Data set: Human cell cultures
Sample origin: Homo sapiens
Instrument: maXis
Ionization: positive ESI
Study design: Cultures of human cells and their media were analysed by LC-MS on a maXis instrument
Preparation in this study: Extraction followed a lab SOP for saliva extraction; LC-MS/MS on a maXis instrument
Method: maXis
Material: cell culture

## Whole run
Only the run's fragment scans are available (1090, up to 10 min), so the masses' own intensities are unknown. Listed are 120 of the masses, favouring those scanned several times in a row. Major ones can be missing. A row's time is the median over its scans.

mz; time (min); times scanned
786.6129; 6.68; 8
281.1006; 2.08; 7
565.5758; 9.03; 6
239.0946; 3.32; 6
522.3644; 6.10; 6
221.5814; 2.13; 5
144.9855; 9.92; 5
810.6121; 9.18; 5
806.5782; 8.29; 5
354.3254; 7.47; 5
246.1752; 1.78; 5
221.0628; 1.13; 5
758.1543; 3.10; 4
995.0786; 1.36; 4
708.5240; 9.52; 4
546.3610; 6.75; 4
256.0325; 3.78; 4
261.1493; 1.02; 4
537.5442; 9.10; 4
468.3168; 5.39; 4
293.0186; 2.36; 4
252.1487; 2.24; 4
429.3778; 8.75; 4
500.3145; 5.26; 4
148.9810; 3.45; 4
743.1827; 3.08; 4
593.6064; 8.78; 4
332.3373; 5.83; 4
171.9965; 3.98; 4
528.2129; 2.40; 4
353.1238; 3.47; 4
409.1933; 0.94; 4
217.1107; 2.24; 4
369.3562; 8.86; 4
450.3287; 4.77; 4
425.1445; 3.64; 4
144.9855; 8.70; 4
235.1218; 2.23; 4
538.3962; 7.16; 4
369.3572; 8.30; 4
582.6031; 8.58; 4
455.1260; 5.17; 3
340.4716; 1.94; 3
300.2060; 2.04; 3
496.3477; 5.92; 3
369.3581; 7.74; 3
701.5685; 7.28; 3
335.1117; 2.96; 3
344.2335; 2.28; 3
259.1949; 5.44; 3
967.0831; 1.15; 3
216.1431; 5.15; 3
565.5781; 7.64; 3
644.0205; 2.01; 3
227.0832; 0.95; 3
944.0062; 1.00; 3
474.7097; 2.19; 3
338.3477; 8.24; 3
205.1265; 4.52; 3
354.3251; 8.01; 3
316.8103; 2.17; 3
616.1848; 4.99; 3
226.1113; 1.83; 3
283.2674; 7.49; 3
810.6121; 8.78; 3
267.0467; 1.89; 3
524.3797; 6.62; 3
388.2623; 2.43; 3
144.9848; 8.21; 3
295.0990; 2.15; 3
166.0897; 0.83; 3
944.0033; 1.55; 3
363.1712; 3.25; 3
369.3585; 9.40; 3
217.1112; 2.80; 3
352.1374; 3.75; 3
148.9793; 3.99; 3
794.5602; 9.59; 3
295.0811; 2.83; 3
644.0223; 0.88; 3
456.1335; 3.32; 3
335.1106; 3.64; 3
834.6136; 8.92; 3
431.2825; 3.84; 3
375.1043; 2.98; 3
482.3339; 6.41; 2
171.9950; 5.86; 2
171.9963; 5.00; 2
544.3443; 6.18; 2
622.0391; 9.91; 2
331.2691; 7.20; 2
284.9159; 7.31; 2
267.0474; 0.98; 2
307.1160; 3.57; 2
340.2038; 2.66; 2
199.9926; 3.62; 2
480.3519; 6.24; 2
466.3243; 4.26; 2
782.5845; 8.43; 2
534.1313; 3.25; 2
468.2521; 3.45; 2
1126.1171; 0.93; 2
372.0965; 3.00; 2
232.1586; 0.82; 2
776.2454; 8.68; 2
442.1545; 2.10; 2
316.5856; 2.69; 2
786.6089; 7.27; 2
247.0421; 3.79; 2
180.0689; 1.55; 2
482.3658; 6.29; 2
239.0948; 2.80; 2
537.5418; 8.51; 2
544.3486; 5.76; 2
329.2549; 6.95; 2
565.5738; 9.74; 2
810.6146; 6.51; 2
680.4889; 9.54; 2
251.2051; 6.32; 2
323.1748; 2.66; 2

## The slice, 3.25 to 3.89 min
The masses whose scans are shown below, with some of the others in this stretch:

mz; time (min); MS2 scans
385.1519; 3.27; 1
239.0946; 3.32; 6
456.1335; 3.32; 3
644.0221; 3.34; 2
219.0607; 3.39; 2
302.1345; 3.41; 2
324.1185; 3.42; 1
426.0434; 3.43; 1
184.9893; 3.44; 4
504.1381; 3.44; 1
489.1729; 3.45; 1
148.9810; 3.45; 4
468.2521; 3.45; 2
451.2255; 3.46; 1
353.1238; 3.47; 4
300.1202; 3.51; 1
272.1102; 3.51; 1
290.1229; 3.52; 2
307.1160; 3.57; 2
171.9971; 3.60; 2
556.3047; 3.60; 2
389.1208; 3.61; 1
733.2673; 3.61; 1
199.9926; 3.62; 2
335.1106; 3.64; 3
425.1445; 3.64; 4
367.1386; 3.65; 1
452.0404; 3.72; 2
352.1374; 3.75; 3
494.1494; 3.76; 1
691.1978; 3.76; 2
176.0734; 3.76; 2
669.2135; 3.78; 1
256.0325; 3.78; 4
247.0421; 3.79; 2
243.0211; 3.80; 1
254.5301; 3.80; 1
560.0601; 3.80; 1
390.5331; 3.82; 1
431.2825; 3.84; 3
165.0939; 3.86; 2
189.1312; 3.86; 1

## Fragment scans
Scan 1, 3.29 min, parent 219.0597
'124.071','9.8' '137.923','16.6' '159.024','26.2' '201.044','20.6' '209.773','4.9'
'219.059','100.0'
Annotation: Best ion formula, uncertain: C11H8FN2O2+. This scan alone may not settle the call.

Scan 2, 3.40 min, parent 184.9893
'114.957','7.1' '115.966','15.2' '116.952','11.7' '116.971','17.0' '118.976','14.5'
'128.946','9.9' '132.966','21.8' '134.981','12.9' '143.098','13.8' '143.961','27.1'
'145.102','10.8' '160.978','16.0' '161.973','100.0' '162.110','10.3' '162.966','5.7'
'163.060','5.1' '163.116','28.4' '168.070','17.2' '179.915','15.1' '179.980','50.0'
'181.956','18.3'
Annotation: Likely inorganic or metal-containing ion. This scan alone may not settle the call. Confidence 0.75.

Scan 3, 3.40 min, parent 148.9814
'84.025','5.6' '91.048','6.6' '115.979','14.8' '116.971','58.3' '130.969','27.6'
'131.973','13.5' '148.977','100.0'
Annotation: Likely inorganic or metal-containing ion. This scan alone may not settle the call. Confidence 0.78.

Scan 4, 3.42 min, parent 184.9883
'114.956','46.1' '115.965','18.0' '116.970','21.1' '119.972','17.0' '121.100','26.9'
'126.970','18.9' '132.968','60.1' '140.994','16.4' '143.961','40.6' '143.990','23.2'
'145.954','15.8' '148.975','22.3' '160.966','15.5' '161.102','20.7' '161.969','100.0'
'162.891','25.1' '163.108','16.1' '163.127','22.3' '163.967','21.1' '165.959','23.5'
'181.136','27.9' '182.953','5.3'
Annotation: Likely inorganic or metal-containing ion. This scan alone may not settle the call. Confidence 0.77.

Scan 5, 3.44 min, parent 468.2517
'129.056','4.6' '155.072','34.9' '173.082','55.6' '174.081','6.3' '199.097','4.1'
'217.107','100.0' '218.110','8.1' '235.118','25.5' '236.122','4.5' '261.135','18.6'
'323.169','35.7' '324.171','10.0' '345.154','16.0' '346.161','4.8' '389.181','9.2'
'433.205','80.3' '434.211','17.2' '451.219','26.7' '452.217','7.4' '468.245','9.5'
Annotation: C20H38NO11+; most likely C20H34O11 as [M+NH4]+. No structure assigned. Confidence 0.99. Likely class: Carboxylic acids and derivatives.
Candidates for C20H34O11 [M+NH4]+, with the chance of each: O=C(O)CCCCC(=O)OCCOCCOC(=O)CCCCC(=O)OCCOCCO (in silico), p=0.06 | O=C(O)CCCCC(=O)OCCOCCOCCOCCOC(=O)CCCCC(=O)O, p=0.04 | other, p=0.90
Fragment ions: 129.056 C6H9O3+ | 155.072 C8H11O3+ | 173.082 C8H13O4+ | 199.097 C10H15O4+ | 217.107 C10H17O5+ | 235.118 C10H19O6+ | 261.135 C12H21O6+ | 323.169 C14H27O8+ | 389.181 C18H29O9+ | 433.205 C20H33O10+ | 451.219 C20H35O11+ | 452.217 C19H34NO11+ | 468.245 C20H38NO11+ (precursor)

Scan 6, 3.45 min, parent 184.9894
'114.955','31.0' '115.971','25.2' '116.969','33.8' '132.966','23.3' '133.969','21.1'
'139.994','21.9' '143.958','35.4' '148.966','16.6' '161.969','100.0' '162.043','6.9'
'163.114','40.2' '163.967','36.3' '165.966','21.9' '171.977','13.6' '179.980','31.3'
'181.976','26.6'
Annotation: Likely inorganic or metal-containing ion. This scan alone may not settle the call. Confidence 0.72.

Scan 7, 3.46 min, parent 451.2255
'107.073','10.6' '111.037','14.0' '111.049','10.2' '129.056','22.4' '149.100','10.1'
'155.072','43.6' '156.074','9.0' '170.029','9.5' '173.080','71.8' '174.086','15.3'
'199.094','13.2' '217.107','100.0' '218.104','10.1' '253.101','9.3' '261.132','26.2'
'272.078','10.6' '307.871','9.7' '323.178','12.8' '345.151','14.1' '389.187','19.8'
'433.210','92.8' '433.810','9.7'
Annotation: Appears at about the same time as scan 5, and the two masses fit one molecule, C20H34O11, as [M+NH4]+ there and [M+H]+ here. Without that clue: Neutral losses: H2O to 433.210.

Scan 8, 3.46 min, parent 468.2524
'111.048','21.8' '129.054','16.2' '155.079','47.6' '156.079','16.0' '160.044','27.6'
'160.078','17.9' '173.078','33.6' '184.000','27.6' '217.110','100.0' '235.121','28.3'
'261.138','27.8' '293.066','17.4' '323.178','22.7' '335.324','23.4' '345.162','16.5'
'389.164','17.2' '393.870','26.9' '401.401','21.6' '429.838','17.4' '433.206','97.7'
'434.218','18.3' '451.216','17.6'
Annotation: Ion formula C20H38NO11+; adduct and structure open. This scan alone may not settle the call.

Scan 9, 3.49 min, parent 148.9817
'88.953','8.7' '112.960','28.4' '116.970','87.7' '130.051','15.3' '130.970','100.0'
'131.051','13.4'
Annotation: Likely inorganic or metal-containing ion. Confidence 0.80.

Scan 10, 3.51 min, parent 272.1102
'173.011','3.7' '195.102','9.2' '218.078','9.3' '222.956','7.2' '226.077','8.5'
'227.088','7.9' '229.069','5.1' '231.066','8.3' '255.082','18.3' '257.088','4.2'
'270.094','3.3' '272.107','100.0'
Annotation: Neutral losses: NH3 to 255.082, CH3NO to 227.088, 3 H2O to 218.078. Candidate ion formulas, none certain: C13H16F2NO3+, score 0.16.

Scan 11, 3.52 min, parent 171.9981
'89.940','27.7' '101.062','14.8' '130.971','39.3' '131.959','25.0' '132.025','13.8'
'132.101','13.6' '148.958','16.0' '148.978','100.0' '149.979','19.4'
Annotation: Likely inorganic or metal-containing ion. This scan alone may not settle the call. Confidence 0.76.

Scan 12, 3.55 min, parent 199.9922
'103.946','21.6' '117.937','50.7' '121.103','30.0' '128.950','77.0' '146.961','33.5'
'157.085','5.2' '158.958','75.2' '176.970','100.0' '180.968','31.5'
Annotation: Likely inorganic or metal-containing ion. Confidence 0.80.

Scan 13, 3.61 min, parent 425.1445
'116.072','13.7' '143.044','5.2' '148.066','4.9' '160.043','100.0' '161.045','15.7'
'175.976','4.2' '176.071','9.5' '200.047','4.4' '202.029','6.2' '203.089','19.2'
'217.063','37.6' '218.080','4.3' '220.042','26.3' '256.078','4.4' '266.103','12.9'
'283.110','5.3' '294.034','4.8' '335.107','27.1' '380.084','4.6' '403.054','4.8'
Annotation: Low-mass fragments fit 143.044 C5H7N2O3+, 116.072 C5H10NO2+.

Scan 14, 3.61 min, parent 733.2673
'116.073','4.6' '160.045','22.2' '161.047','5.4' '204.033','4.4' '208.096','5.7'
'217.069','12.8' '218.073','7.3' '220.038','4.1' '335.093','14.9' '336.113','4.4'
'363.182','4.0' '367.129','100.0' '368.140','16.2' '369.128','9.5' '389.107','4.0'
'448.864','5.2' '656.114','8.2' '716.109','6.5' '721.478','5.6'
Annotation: Best ion formula, uncertain: C34H45N4O10S2+. This scan alone may not settle the call. Confidence 0.82.
Fragment ions: 116.073 C5H10NO2+ | 204.033 C7H10NO4S+ | 218.073 C14H8N3+

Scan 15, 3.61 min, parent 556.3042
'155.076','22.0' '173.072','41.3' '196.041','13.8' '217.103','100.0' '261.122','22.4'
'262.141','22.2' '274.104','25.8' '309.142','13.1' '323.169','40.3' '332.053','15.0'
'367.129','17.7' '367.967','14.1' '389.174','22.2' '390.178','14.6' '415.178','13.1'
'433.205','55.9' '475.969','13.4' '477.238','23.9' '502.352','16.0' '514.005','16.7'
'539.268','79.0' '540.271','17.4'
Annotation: Ion formula C24H46NO13+; adduct and structure open. Confidence 0.97. Likely class: Carboxylic acids and derivatives. This scan alone may not settle the call.
Fragment ions: 217.103 C17H13+ | 323.169 C14H27O8+ | 367.129 C14H23O11+ | 415.178 C16H31O12+ | 477.238 C22H37O11+ | 539.268 C24H43O13+

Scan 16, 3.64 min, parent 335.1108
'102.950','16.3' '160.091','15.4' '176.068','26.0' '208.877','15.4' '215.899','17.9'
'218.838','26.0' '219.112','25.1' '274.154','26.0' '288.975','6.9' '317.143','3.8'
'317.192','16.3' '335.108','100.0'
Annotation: Best ion formula, uncertain: C16H19N2O4S+. This scan alone may not settle the call.

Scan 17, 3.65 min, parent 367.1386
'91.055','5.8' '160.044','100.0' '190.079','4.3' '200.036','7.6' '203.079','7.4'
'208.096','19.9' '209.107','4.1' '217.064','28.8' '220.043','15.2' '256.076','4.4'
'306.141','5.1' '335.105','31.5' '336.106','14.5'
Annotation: [M+H]+ of C17H22N2O5S; best candidate, uncertain: COC(=O)C(NC(=O)Cc1ccccc1)C1NC(C(=O)O)C(C)(C)S1. Confidence 0.69.
Candidates for C17H22N2O5S [M+H]+, with the chance of each: COC(=O)C(NC(=O)Cc1ccccc1)C1NC(C(=O)O)C(C)(C)S1, p=0.69 | other, p=0.31
Fragment ions: 91.055 C7H7+ | 160.044 C6H10NO2S+ | 200.036 C11H6NO3+ | 208.096 C11H14NO3+ | 209.107 C14H13N2+ | 220.043 C11H10NO2S+ | 335.105 C16H19N2O4S+

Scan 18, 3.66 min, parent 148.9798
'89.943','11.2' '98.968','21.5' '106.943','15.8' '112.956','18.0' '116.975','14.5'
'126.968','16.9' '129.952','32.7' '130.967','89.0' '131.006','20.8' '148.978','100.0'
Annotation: Likely inorganic or metal-containing ion. This scan alone may not settle the call. Confidence 0.64.

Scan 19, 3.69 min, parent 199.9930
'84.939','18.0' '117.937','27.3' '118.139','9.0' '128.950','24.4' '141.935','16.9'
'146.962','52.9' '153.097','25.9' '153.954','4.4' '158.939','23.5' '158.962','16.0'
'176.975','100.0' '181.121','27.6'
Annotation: Likely inorganic or metal-containing ion. This scan alone may not settle the call. Confidence 0.76.

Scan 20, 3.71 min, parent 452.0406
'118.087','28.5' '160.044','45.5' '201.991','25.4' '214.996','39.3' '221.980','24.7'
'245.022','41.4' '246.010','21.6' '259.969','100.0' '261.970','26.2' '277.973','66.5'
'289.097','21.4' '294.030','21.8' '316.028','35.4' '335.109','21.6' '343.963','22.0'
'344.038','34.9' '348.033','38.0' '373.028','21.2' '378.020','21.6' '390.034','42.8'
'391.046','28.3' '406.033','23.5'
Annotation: Neutral losses: CH2O2 to 406.033. Low-mass fragments fit 118.087 C5H12NO2+. Candidate ion formulas, none certain: C17H14N3O10S+, score 0.19.

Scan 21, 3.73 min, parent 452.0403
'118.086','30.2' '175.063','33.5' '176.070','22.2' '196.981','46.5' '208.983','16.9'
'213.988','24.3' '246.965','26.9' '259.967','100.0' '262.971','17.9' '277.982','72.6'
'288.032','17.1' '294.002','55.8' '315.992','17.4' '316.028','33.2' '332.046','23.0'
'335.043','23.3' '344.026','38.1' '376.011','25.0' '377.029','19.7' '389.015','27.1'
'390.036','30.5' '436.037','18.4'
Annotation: Low-mass fragments fit 118.086 C5H12NO2+.

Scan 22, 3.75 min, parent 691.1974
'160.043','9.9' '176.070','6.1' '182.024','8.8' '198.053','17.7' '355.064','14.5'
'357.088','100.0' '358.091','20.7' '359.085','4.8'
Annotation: Ion formula C32H36N4NaO8S2+; adduct and structure open. Confidence 0.99. Likely class: Peptidomimetics.
Fragment ions: 160.043 C6H10NO2S+

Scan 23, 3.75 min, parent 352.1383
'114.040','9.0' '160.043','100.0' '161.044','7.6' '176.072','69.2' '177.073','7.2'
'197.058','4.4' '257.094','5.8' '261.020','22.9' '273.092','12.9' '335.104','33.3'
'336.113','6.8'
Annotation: [M+NH4]+ of C16H18N2O4S; a weak lead is Penicillin G, CC1(C)SC2C(NC(=O)Cc3ccccc3)C(=O)N2C1C(=O)O or something close to it. This scan alone may not settle the call. Confidence 0.57.
Fragment ions: 160.043 C6H10NO2S+ | 176.072 C10H10NO2+ | 273.092 C11H17N2O4S+ | 335.104 C16H19N2O4S+

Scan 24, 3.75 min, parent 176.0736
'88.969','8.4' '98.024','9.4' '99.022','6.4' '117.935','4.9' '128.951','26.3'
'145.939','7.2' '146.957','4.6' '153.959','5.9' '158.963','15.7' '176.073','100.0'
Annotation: Best ion formula, uncertain: C10H10NO2+. This scan alone may not settle the call.

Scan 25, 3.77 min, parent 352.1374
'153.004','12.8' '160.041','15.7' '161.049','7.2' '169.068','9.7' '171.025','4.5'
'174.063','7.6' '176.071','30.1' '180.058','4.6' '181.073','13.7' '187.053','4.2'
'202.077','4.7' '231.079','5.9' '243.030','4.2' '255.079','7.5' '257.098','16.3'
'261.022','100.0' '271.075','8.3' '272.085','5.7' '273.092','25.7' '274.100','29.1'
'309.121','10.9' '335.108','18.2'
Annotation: Ion formula C16H22N3O4S+; adduct and structure open. This scan alone may not settle the call. Confidence 0.95.
Fragment ions: 160.041 C9H6NO2+ | 169.068 C9H13OS+ | 176.071 C10H10NO2+ | 257.098 C11H17N2O3S+ | 271.075 C11H15N2O4S+ | 272.085 C14H14N3OS+ | 273.092 C11H17N2O4S+ | 274.100 C14H16N3OS+ | 335.108 C16H19N2O4S+

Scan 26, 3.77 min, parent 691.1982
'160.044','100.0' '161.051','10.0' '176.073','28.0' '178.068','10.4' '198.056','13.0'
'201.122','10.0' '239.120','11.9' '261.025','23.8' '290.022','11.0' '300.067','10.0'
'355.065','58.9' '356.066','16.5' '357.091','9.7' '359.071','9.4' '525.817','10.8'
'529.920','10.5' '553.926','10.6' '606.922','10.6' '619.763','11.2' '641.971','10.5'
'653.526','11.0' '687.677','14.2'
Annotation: Comes out with scan 23, and the two masses fit one molecule, C16H18N2O4S, as [M+NH4]+ there and [2M+Na]+ here. The ion is then C32H36N4NaO8S2+.
Fragment ions: 160.044 C6H10NO2S+ | 161.051 C4H9N4OS+ | 201.122 C7H18N2NaO3+

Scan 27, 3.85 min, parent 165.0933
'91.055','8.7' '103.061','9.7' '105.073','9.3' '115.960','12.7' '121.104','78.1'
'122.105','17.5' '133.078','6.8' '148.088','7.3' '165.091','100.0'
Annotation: Ion formula C10H13O2+; adduct and structure open. This scan alone may not settle the call.

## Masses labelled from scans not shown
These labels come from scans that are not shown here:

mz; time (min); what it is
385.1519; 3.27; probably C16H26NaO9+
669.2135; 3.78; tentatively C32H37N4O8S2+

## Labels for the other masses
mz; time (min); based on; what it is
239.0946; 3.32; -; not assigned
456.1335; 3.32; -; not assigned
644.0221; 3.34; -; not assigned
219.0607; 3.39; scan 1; tentatively C11H8FN2O2+
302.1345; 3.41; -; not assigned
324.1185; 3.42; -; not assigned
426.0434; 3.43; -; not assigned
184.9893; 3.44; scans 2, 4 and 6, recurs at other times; probably an inorganic or metal-containing ion (perhaps background, or a peak's tail)
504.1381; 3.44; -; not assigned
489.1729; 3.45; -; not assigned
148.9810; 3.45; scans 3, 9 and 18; probably an inorganic or metal-containing ion
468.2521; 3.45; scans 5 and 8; probably C20H34O11 [M+NH4]+
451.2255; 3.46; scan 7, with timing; probably [M+H]+ of the molecule that gives 468.2521 (C20H34O11)
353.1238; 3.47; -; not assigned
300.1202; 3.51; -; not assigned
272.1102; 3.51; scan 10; not assigned
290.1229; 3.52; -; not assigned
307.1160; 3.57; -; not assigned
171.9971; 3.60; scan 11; probably an inorganic or metal-containing ion
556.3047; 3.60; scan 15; probably C24H46NO13+
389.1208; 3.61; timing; probably [M+Na]+ of the molecule that gives 367.1386 (C17H22N2O5S)
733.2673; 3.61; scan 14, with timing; probably [2M+H]+ of the molecule that gives 367.1386 (C17H22N2O5S)
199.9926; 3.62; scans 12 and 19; probably an inorganic or metal-containing ion
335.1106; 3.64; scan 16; tentatively C16H19N2O4S+
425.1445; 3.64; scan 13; not assigned
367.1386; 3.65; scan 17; tentatively COC(=O)C(NC(=O)Cc1ccccc1)C1NC(C(=O)O)C(C)(C)S1, C17H22N2O5S [M+H]+
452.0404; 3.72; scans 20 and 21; not assigned
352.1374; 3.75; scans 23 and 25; tentatively Penicillin G or an isomer, C16H18N2O4S [M+NH4]+
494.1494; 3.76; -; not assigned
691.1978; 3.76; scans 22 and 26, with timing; probably [2M+Na]+ of the molecule that gives 352.1374 (tentatively Penicillin G or an isomer)
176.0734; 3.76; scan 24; tentatively C10H10NO2+
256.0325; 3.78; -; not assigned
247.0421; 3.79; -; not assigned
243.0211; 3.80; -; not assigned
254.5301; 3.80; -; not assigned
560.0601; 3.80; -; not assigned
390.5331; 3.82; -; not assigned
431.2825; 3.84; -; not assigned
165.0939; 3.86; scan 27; probably C10H13O2+
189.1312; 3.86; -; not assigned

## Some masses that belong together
- At 3.45 min, 2 masses probably come from one molecule, C20H34O11: 468.2521 [M+NH4]+ and 451.2255 [M+H]+.
- At 3.65 min, 3 masses probably come from one molecule, tentatively COC(=O)C(NC(=O)Cc1ccccc1)C1NC(C(=O)O)C(C)(C)S1 (C17H22N2O5S): 367.1386 [M+H]+, 389.1208 [M+Na]+ and 733.2673 [2M+H]+.
- At 3.75 min, 2 masses probably come from one molecule, tentatively Penicillin G or an isomer (C16H18N2O4S): 352.1374 [M+NH4]+ and 691.1978 [2M+Na]+.